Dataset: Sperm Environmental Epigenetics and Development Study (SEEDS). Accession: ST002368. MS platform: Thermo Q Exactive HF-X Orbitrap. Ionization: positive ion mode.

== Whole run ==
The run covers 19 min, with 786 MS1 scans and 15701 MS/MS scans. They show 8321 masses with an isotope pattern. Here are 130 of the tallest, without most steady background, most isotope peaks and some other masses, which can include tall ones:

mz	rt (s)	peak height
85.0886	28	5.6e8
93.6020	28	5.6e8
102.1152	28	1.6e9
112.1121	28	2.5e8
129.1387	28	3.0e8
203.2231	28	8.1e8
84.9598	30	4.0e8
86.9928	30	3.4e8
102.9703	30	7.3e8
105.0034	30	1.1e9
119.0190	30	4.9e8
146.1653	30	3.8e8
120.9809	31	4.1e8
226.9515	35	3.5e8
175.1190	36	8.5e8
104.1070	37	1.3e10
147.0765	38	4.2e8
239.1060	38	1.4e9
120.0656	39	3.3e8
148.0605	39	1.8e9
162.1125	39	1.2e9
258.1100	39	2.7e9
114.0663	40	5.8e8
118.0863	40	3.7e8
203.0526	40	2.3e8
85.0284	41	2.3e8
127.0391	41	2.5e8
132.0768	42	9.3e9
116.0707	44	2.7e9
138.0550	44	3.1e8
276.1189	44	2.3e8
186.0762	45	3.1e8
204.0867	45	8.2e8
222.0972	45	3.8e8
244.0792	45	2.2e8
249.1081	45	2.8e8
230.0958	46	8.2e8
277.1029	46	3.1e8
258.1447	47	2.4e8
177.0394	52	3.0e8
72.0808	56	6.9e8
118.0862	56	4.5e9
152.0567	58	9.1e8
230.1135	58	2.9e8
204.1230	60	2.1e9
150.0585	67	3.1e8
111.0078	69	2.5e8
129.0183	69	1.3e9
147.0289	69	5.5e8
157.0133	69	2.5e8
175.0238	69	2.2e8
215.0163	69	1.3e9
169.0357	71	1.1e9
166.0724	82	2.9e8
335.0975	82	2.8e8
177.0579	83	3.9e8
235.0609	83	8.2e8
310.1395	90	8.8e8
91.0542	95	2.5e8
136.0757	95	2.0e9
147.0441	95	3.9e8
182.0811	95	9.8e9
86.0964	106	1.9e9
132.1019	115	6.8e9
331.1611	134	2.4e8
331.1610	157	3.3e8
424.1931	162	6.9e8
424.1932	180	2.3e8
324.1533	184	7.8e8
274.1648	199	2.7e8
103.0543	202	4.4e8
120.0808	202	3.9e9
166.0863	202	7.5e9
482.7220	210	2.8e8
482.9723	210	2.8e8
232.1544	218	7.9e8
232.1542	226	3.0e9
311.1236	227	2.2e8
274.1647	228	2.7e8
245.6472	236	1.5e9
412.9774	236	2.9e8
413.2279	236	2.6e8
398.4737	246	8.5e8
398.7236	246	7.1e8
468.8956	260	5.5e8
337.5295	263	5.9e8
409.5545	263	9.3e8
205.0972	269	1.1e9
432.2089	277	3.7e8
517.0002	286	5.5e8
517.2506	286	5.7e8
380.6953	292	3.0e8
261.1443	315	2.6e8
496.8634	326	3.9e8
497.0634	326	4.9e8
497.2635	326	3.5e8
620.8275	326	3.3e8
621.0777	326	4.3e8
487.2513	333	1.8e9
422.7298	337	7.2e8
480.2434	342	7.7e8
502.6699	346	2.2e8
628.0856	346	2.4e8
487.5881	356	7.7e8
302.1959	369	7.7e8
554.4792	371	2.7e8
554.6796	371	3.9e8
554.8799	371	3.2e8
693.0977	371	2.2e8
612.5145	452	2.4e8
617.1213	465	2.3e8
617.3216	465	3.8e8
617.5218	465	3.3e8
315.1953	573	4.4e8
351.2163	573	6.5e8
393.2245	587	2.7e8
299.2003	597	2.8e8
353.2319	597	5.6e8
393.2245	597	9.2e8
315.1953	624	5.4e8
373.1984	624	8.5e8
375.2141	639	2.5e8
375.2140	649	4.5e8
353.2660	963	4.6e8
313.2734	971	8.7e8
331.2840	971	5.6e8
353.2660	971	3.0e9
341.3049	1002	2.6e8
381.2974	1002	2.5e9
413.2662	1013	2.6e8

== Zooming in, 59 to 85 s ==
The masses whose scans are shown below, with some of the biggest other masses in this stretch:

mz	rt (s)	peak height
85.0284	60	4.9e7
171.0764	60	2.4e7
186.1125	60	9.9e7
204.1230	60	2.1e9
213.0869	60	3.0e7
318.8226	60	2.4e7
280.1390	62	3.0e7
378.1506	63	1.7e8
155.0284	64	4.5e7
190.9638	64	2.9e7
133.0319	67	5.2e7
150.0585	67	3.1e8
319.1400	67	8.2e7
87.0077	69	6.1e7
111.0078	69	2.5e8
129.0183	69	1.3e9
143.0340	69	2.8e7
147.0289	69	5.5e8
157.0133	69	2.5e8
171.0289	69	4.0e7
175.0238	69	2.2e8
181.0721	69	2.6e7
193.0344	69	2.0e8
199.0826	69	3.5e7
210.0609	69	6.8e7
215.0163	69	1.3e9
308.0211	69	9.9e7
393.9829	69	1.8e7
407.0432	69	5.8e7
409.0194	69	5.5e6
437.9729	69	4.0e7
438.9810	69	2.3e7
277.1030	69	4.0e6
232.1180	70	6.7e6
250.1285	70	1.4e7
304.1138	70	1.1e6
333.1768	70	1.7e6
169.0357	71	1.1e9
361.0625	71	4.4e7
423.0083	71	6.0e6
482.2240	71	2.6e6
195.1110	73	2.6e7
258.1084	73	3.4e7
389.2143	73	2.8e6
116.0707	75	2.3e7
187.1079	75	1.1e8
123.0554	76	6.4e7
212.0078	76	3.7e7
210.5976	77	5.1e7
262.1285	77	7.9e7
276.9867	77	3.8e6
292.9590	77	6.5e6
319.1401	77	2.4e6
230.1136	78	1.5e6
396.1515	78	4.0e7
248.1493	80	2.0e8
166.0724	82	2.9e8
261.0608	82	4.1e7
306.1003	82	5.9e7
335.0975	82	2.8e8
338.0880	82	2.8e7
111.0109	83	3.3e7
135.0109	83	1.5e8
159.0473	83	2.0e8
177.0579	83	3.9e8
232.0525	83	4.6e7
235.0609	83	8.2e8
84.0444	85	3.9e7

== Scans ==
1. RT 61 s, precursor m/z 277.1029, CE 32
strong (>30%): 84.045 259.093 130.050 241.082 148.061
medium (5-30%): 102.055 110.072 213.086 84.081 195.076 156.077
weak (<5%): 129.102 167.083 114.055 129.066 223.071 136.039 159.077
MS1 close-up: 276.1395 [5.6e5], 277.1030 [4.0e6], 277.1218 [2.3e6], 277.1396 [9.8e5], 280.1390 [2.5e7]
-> Tentatively Glu-glu, NC(CCC(=O)O)C(=O)NC(CCC(=O)O)C(=O)O or a related isomer (C10H16N2O7, [M+H]+). (p = 0.64).
Peak formulas, by exact mass:
259.093 C10H15N2O6+
241.082 C10H13N2O5+
213.086 C9H13N2O4+
195.076 C9H11N2O3+
148.061 C5H10NO4+
130.050 C5H8NO3+
129.102 C6H13N2O+
114.055 C5H8NO2+
102.055 C4H8NO2+
84.081 C5H10N+
84.045 C4H6NO+

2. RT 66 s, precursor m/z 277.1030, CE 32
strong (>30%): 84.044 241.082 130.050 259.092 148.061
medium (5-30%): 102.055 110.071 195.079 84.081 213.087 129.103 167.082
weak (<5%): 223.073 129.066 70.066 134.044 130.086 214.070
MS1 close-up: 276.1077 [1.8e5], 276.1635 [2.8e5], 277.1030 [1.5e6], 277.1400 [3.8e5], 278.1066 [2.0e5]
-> Likely formula C10H16N2O7 ([M+H]+, ion C10H17N2O7+). (p = 0.92).
Peak formulas, by exact mass:
259.092 C10H15N2O6+
241.082 C10H13N2O5+
213.087 C9H13N2O4+
167.082 C8H11N2O2+
148.061 C5H10NO4+
130.050 C5H8NO3+
129.103 C6H13N2O+
102.055 C4H8NO2+
84.081 C5H10N+
84.044 C4H6NO+
Ranked candidates for C10H16N2O7 [M+H]+:
Glu-glu, NC(CCC(=O)O)C(=O)NC(CCC(=O)O)C(=O)O: 0.19
.gamma.-Glutamyl-L-glutamic Acid, NC(CCC(=O)NC(CCC(=O)O)C(=O)O)C(=O)O: 0.04
none of these: 0.77

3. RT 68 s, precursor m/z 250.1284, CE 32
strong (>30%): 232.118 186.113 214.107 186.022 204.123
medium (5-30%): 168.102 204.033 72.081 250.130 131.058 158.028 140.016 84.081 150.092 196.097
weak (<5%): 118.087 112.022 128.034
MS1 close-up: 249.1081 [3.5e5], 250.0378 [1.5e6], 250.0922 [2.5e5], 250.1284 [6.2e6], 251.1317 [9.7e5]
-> Likely formula C10H19NO6 ([M+H]+, ion C10H20NO6+). (p = 0.95).
Peak formulas, by exact mass:
250.130 C10H20NO6+ (precursor)
232.118 C10H18NO5+
214.107 C10H16NO4+
204.123 C9H18NO4+
196.097 C10H14NO3+
186.113 C9H16NO3+
168.102 C9H14NO2+
150.092 C9H12NO+
128.034 C5H6NO3+
118.087 C5H12NO2+
84.081 C5H10N+
72.081 C4H10N+
Ranked candidates for C10H19NO6 [M+H]+:
CC(C)C(NCC1(O)OCC(O)C1O)C(=O)O (in silico): 0.14
CC(C)C(NCC(=O)C(O)C(O)CO)C(=O)O: 0.13
O=C(O)CCCCNCC1(O)OCC(O)C1O: 0.04
none of these: 0.69

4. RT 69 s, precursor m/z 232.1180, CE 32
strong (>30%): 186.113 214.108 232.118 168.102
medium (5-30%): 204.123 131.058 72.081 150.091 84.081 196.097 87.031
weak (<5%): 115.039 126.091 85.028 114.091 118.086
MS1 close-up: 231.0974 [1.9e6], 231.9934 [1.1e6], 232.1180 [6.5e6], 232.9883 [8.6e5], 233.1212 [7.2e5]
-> Appears at about the same time as scan 3, and together they fit one molecule, C10H19NO6, as [M+H]+ there and [M+H-H2O]+ here. So this ion is probably C10H18NO5+.
Peak formulas, by exact mass:
232.118 C10H18NO5+ (precursor)
214.108 C10H16NO4+
204.123 C9H18NO4+
196.097 C10H14NO3+
186.113 C9H16NO3+
168.102 C9H14NO2+
150.091 C9H12NO+
84.081 C5H10N+
72.081 C4H10N+

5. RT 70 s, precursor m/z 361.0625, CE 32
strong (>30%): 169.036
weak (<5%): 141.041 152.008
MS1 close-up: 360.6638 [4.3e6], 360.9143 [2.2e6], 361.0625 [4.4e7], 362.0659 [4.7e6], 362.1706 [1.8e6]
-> Formula C11H12N4O10 ([M+H]+), rings plus double bonds: 8. No structure assigned.
Peak formulas, by exact mass:
169.036 C5H5N4O3+

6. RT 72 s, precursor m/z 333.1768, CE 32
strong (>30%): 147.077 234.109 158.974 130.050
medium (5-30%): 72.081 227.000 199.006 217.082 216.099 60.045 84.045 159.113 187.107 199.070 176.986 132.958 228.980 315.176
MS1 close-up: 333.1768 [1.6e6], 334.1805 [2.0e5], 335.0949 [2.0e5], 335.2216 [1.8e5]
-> Likely formula C13H24N4O6 ([M+H]+, ion C13H25N4O6+). (p = 0.99). Class: Polypeptides.
Peak formulas, by exact mass:
234.109 C8H16N3O5+
217.082 C8H13N2O5+
216.099 C8H14N3O4+
187.107 C8H15N2O3+
159.113 C7H15N2O2+
147.077 C5H11N2O3+
130.050 C5H8NO3+
84.045 C4H6NO+
72.081 C4H10N+
60.045 C2H6NO+
Ranked candidates for C13H24N4O6 [M+H]+:
Val-Ser-Gln, CC(C)C(N)C(=O)NC(CO)C(=O)NC(CCC(N)=O)C(=O)O: 0.43
none of these: 0.57

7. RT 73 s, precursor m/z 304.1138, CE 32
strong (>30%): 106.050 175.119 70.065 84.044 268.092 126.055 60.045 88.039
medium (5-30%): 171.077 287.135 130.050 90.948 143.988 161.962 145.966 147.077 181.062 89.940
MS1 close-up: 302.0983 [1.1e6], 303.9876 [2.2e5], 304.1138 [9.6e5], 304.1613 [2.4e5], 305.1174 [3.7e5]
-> Mass differences fit 2 H2O to 268.092. By mass alone: 171.077 C7H11N2O3+, 147.077 C5H11N2O3+, 130.050 C5H8NO3+, 126.055 C6H8NO2+, 106.050 C3H8NO3+, 88.039 C3H6NO2+, 84.044 C4H6NO+, 70.065 C4H8N+, 60.045 C2H6NO+. Possible markers: 84.044 (glutamate or glutamine fragment), 70.065 (proline immonium).

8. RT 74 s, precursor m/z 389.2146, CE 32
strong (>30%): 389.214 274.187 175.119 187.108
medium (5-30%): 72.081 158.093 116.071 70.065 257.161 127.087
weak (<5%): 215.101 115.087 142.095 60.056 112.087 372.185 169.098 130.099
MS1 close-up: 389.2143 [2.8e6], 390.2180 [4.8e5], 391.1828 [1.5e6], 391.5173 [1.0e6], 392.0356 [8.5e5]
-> Likely formula C15H28N6O6 ([M+H]+, ion C15H29N6O6+). (p = 1.00).
Peak formulas, by exact mass:
389.214 C15H29N6O6+ (precursor)
274.187 C11H24N5O3+
257.161 C11H21N4O3+
187.108 C8H15N2O3+
175.119 C6H15N4O2+
158.093 C6H12N3O2+
127.087 C6H11N2O+
116.071 C5H10NO2+
115.087 C5H11N2O+
112.087 C5H10N3+
72.081 C4H10N+
70.065 C4H8N+
Ranked candidates for C15H28N6O6 [M+H]+:
aspartylvalylarginine, CC(C)C(NC(=O)C(N)CC(=O)O)C(=O)NC(CCCN=C(N)N)C(=O)O: 0.43
none of these: 0.57

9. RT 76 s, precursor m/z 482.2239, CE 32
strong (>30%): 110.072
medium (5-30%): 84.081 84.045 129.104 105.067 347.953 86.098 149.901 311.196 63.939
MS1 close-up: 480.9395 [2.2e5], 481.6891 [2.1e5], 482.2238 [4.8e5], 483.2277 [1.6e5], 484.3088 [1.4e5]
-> By mass alone: 110.072 C5H8N3+, 84.081 C5H10N+, 84.045 C4H6NO+. Possible markers: 110.072 (histidine immonium), 84.081 (lysine or pipecolate immonium), 84.045 (glutamate or glutamine fragment).

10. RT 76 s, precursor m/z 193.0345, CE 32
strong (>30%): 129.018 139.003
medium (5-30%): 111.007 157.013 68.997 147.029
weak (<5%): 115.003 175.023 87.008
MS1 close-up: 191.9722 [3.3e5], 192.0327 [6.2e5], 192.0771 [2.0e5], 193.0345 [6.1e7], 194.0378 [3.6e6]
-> Level 2: Citric acid | C6H8O7 | [M+H]+ | O=C(O)CC(O)(CC(=O)O)C(=O)O.
Peak formulas, by exact mass:
157.013 C6H5O5+
147.029 C5H7O5+
129.018 C5H5O4+
115.003 C4H3O4+
111.007 C5H3O3+
87.008 C3H3O3+
68.997 C3HO2+

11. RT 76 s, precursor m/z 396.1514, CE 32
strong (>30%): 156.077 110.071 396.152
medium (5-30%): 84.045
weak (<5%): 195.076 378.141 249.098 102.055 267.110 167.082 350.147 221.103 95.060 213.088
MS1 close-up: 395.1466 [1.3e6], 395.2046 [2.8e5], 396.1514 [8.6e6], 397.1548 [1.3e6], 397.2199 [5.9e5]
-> Tentatively NC(CCC(=O)O)C(=O)NC(CCC(=O)O)C(=O)NC(Cc1cnc[nH]1)C(=O)O or a related isomer (C16H23N5O8, [M+H-H2O]+). (p = 0.52).
Peak formulas, by exact mass:
396.152 C16H22N5O7+ (precursor)
378.141 C16H20N5O6+
249.098 C11H13N4O3+
195.076 C9H11N2O3+
156.077 C6H10N3O2+
110.071 C5H8N3+
84.045 C4H6NO+

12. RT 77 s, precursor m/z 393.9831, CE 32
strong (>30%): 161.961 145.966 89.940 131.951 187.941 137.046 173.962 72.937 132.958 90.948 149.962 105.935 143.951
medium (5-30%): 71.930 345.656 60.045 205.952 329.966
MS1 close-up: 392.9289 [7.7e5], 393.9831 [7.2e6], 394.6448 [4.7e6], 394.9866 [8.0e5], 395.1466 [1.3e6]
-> Likely inorganic or metal-containing ion. (p = 0.80)

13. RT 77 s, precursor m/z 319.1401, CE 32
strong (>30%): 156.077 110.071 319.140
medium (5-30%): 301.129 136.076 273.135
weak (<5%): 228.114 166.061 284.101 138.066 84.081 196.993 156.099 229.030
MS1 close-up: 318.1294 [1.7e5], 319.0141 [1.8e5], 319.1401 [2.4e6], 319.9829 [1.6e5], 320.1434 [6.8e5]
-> [M+H]+ of C15H18N4O4; probably YH dipeptide, NC(Cc1ccc(O)cc1)C(=O)NC(Cc1cnc[nH]1)C(=O)O or a near isomer. (p = 0.76).
Peak formulas, by exact mass:
319.140 C15H19N4O4+ (precursor)
301.129 C15H17N4O3+
273.135 C14H17N4O2+
228.114 C13H14N3O+
166.061 C7H8N3O2+
156.077 C6H10N3O2+
136.076 C8H10NO+
110.071 C5H8N3+

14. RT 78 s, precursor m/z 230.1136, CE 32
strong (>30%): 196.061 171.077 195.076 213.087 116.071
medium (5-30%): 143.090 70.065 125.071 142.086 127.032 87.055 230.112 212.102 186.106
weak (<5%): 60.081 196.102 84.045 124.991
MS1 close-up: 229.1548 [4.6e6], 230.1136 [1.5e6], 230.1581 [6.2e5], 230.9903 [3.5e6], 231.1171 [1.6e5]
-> The ion is C9H16N3O4+. (p = 1.00).
Peak formulas, by exact mass:
230.112 C9H16N3O4+ (precursor)
213.087 C9H13N2O4+
212.102 C9H14N3O3+
195.076 C9H11N2O3+
171.077 C7H11N2O3+
142.086 C7H12NO2+
125.071 C6H9N2O+
116.071 C5H10NO2+
87.055 C3H7N2O+
84.045 C4H6NO+
70.065 C4H8N+
60.081 C3H10N+

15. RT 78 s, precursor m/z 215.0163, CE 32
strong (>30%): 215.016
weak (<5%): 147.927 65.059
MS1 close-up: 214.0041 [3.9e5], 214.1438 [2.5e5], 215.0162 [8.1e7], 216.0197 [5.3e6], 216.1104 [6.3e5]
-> Comes out with scan 10, and together they fit one molecule, C6H8O7, as [M+H]+ there and [M+Na]+ here. That would make the ion C6H8NaO7+.

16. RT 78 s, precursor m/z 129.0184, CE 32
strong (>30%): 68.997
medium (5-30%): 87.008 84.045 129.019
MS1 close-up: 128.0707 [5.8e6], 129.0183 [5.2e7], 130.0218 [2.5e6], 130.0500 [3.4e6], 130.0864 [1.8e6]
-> The ion is C5H5O4+. This scan alone may not settle the call. (p = 0.97).
Peak formulas, by exact mass:
129.019 C5H5O4+ (precursor)
87.008 C3H3O3+
68.997 C3HO2+
Ranked candidates for C5H4O4 [M+H]+:
4,5-dihydroxypyran-2-one, O=c1cc(O)c(O)co1: 0.11
2-methylidene-1,3-dioxane-4,6-dione, C=C1OC(=O)CC(=O)O1: 0.04
O=C1C=C(O)OC(=O)C1 (in silico): 0.04
1,4-dioxepine-5,7-dione, O=C1CC(=O)OC=CO1: 0.03
none of these: 0.78

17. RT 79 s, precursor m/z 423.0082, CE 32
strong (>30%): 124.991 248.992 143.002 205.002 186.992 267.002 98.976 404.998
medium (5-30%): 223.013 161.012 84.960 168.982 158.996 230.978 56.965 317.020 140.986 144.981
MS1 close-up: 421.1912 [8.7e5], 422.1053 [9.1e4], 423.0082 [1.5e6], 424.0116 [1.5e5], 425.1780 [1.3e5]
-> Probably not a sample metabolite as such: calcium adduct ion, CaC13H14NO11Na+. (p = 0.69)

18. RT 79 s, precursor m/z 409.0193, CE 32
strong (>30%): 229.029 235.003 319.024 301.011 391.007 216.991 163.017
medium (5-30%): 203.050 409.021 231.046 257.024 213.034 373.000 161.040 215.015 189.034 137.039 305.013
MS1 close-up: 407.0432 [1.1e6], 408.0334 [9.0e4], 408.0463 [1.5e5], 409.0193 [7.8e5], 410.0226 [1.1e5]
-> Likely metal adduct ion. (p = 0.76)

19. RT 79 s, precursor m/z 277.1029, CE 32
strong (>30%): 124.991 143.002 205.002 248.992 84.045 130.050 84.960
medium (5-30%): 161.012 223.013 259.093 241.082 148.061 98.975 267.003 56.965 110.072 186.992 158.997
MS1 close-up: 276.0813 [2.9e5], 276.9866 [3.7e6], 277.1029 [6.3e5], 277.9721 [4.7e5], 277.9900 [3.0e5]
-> Likely formula C10H16N2O7 ([M+H]+, ion C10H17N2O7+). Some main peaks are unassigned, so the spectrum may be mixed. The spectrum may be mixed.

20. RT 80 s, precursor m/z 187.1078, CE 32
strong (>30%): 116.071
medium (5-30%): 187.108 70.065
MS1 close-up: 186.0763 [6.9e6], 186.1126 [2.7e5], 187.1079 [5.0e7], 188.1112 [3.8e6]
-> [M+H]+ of C8H14N2O3; probably Alanyl-proline, CC(N)C(=O)N1CCCC1C(=O)O or a near isomer. (p = 0.74).
Peak formulas, by exact mass:
187.108 C8H15N2O3+ (precursor)
116.071 C5H10NO2+
70.065 C4H8N+

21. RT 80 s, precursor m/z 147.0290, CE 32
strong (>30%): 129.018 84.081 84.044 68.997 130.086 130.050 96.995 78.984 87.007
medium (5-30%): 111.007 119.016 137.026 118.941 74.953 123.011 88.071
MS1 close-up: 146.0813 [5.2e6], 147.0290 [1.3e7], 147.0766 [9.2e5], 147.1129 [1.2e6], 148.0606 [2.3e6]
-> Mass differences fit H2O to 129.018, 2 H2O to 111.007, C2H4O2 to 87.007. By mass alone: 129.018 C5H5O4+, 87.007 C3H3O3+, 84.044 C4H6NO+. Possible markers: 84.044 (glutamate or glutamine fragment).

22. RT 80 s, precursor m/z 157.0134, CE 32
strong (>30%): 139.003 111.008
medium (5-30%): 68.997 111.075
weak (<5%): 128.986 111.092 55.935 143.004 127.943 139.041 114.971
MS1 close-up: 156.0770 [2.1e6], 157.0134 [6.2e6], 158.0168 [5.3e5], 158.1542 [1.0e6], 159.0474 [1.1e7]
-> Comes out with scan 10, and together they fit one molecule, C6H8O7, as [M+H]+ there and [M+H-2H2O]+ here. Going by this scan only: Tentatively Aconitic acid, O=C(O)C=C(CC(=O)O)C(=O)O or a related isomer (C6H6O6, [M+H-H2O]+). (p = 0.51).
Peak formulas, by exact mass:
111.008 C5H3O3+
68.997 C3HO2+

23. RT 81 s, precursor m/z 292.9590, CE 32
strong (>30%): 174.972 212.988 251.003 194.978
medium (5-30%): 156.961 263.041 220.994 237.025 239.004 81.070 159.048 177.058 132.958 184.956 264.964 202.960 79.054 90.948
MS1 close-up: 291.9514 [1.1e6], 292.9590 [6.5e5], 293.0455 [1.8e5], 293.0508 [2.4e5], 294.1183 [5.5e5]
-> Likely inorganic or metal-containing ion. This scan alone may not settle the call. (p = 0.78)

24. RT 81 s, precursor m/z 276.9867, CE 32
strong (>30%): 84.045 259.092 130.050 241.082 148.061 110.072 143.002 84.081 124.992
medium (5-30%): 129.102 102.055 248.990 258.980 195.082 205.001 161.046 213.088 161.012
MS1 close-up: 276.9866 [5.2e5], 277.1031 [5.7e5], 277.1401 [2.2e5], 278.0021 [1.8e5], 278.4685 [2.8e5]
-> Probably not a sample metabolite as such: calcium adduct ion, CaC7H9O9+. This scan alone may not settle the call. (p = 0.79) The spectrum may be mixed.

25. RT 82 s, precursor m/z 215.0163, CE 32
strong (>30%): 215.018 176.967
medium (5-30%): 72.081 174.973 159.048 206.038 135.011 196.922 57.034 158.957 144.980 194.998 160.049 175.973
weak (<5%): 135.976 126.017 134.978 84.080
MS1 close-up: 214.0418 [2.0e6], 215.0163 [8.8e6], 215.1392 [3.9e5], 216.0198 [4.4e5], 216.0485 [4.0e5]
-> Appears at about the same time as scan 10, and the two masses fit one molecule, C6H8O7, as [M+H]+ there and [M+Na]+ here. Without that clue: Unknown.

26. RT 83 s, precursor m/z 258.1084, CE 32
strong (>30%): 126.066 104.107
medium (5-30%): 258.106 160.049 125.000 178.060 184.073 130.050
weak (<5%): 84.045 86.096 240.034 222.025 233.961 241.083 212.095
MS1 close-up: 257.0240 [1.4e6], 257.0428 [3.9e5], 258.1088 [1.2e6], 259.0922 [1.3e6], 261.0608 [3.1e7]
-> Likely formula C10H15N3O5 ([M+H]+, ion C10H16N3O5+). (p = 0.86).
Peak formulas, by exact mass:
258.106 C10H16N3O5+ (precursor)
130.050 C5H8NO3+
126.066 C5H8N3O+
86.096 C5H12N+
84.045 C4H6NO+
Ranked candidates for C10H15N3O5 [M+H]+:
5-Methylcytidine, Cc1cn(C2OC(CO)C(O)C2O)c(=O)nc1N: 0.26
N4-methylcytidine, CNc1ccn(C2OC(CO)C(O)C2O)c(=O)n1: 0.05
none of these: 0.69

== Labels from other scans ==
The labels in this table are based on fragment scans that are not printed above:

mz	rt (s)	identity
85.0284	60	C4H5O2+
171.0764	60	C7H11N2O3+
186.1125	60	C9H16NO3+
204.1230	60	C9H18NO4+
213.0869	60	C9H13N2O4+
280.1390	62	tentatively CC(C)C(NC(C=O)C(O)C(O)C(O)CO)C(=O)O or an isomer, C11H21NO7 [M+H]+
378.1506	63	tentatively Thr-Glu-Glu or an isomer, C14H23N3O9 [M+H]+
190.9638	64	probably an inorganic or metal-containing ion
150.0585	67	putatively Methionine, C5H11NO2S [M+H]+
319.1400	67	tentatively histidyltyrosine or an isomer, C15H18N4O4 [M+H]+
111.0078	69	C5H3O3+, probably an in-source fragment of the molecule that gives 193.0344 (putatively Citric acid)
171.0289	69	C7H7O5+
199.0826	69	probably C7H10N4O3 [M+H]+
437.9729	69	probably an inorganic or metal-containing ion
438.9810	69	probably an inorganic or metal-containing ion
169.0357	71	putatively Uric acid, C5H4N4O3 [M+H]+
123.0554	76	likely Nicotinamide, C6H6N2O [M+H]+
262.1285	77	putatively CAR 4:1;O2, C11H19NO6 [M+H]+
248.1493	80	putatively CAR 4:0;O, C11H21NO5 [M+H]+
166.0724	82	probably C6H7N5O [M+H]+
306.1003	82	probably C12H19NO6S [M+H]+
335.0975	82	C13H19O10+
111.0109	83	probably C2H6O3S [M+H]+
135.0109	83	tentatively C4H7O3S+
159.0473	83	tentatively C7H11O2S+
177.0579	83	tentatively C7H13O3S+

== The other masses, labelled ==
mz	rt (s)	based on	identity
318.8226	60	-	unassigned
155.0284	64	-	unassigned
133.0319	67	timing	probably [M+H-NH3]+ of the molecule that gives 150.0585 (putatively Methionine)
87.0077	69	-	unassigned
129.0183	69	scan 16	probably C5H5O4+
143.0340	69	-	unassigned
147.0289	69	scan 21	unassigned
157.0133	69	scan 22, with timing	tentatively Aconitic acid or an isomer, C6H6O6 [M+H-H2O]+, though it may just be [M+H-2H2O]+ of the molecule that gives 193.0344 (putatively Citric acid)
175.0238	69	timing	probably [M+H-H2O]+ of the molecule that gives 193.0344 (putatively Citric acid)
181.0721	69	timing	probably [M+H-H2O]+ of the molecule that gives 199.0826 (C7H10N4O3)
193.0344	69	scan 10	putatively Citric acid, C6H8O7 [M+H]+
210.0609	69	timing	probably [M+NH4]+ of the molecule that gives 193.0344 (putatively Citric acid)
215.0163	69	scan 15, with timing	probably [M+Na]+ of the molecule that gives 193.0344 (putatively Citric acid)
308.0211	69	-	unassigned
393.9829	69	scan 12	probably an inorganic or metal-containing ion
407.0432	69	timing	probably [2M+Na]+ of the molecule that gives 193.0344 (putatively Citric acid)
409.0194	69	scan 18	probably a metal adduct ion
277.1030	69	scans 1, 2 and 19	tentatively Glu-glu or an isomer, C10H16N2O7 [M+H]+
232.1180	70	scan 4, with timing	probably [M+H-H2O]+ of the molecule that gives 250.1285 (C10H19NO6)
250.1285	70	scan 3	probably C10H19NO6 [M+H]+
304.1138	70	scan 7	unassigned
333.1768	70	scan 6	probably C13H24N4O6 [M+H]+
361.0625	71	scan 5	probably C11H12N4O10 [M+H]+
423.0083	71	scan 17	probably a calcium adduct ion
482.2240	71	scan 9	unassigned
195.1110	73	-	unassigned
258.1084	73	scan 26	probably C10H15N3O5 [M+H]+
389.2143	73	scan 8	probably C15H28N6O6 [M+H]+
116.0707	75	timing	probably an in-source fragment of the molecule that gives 187.1079 (likely Alanyl-proline or an isomer)
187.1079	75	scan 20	likely Alanyl-proline or an isomer, C8H14N2O3 [M+H]+
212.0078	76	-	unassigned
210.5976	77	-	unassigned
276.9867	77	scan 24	probably a calcium adduct ion
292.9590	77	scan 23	probably an inorganic or metal-containing ion
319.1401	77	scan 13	likely YH dipeptide or an isomer, C15H18N4O4 [M+H]+
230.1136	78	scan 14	C9H16N3O4+
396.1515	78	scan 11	tentatively NC(CCC(=O)O)C(=O)NC(CCC(=O)O)C(=O)NC(Cc1cnc[nH]1)C(=O)O or an isomer, C16H23N5O8 [M+H-H2O]+
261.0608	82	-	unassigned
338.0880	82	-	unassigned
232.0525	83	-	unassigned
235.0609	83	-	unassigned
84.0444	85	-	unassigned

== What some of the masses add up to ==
- At 67 s, 2 masses probably come from one molecule, putatively Methionine (C5H11NO2S): 150.0585 [M+H]+ and 133.0319 [M+H-NH3]+.
- At 69 s, 6 masses probably come from one molecule, putatively Citric acid (C6H8O7): 193.0344 [M+H]+, 215.0163 [M+Na]+, 210.0609 [M+NH4]+, 175.0238 [M+H-H2O]+, 407.0432 [2M+Na]+ and 111.0078 fragment.
- At 69 s, 2 masses probably come from one molecule, C7H10N4O3: 199.0826 [M+H]+ and 181.0721 [M+H-H2O]+.
- At 70 s, 2 masses probably come from one molecule, C10H19NO6: 250.1285 [M+H]+ and 232.1180 [M+H-H2O]+.
- At 75 s, 2 masses probably come from one molecule, likely Alanyl-proline or an isomer (C8H14N2O3): 187.1079 [M+H]+ and 116.0707 fragment.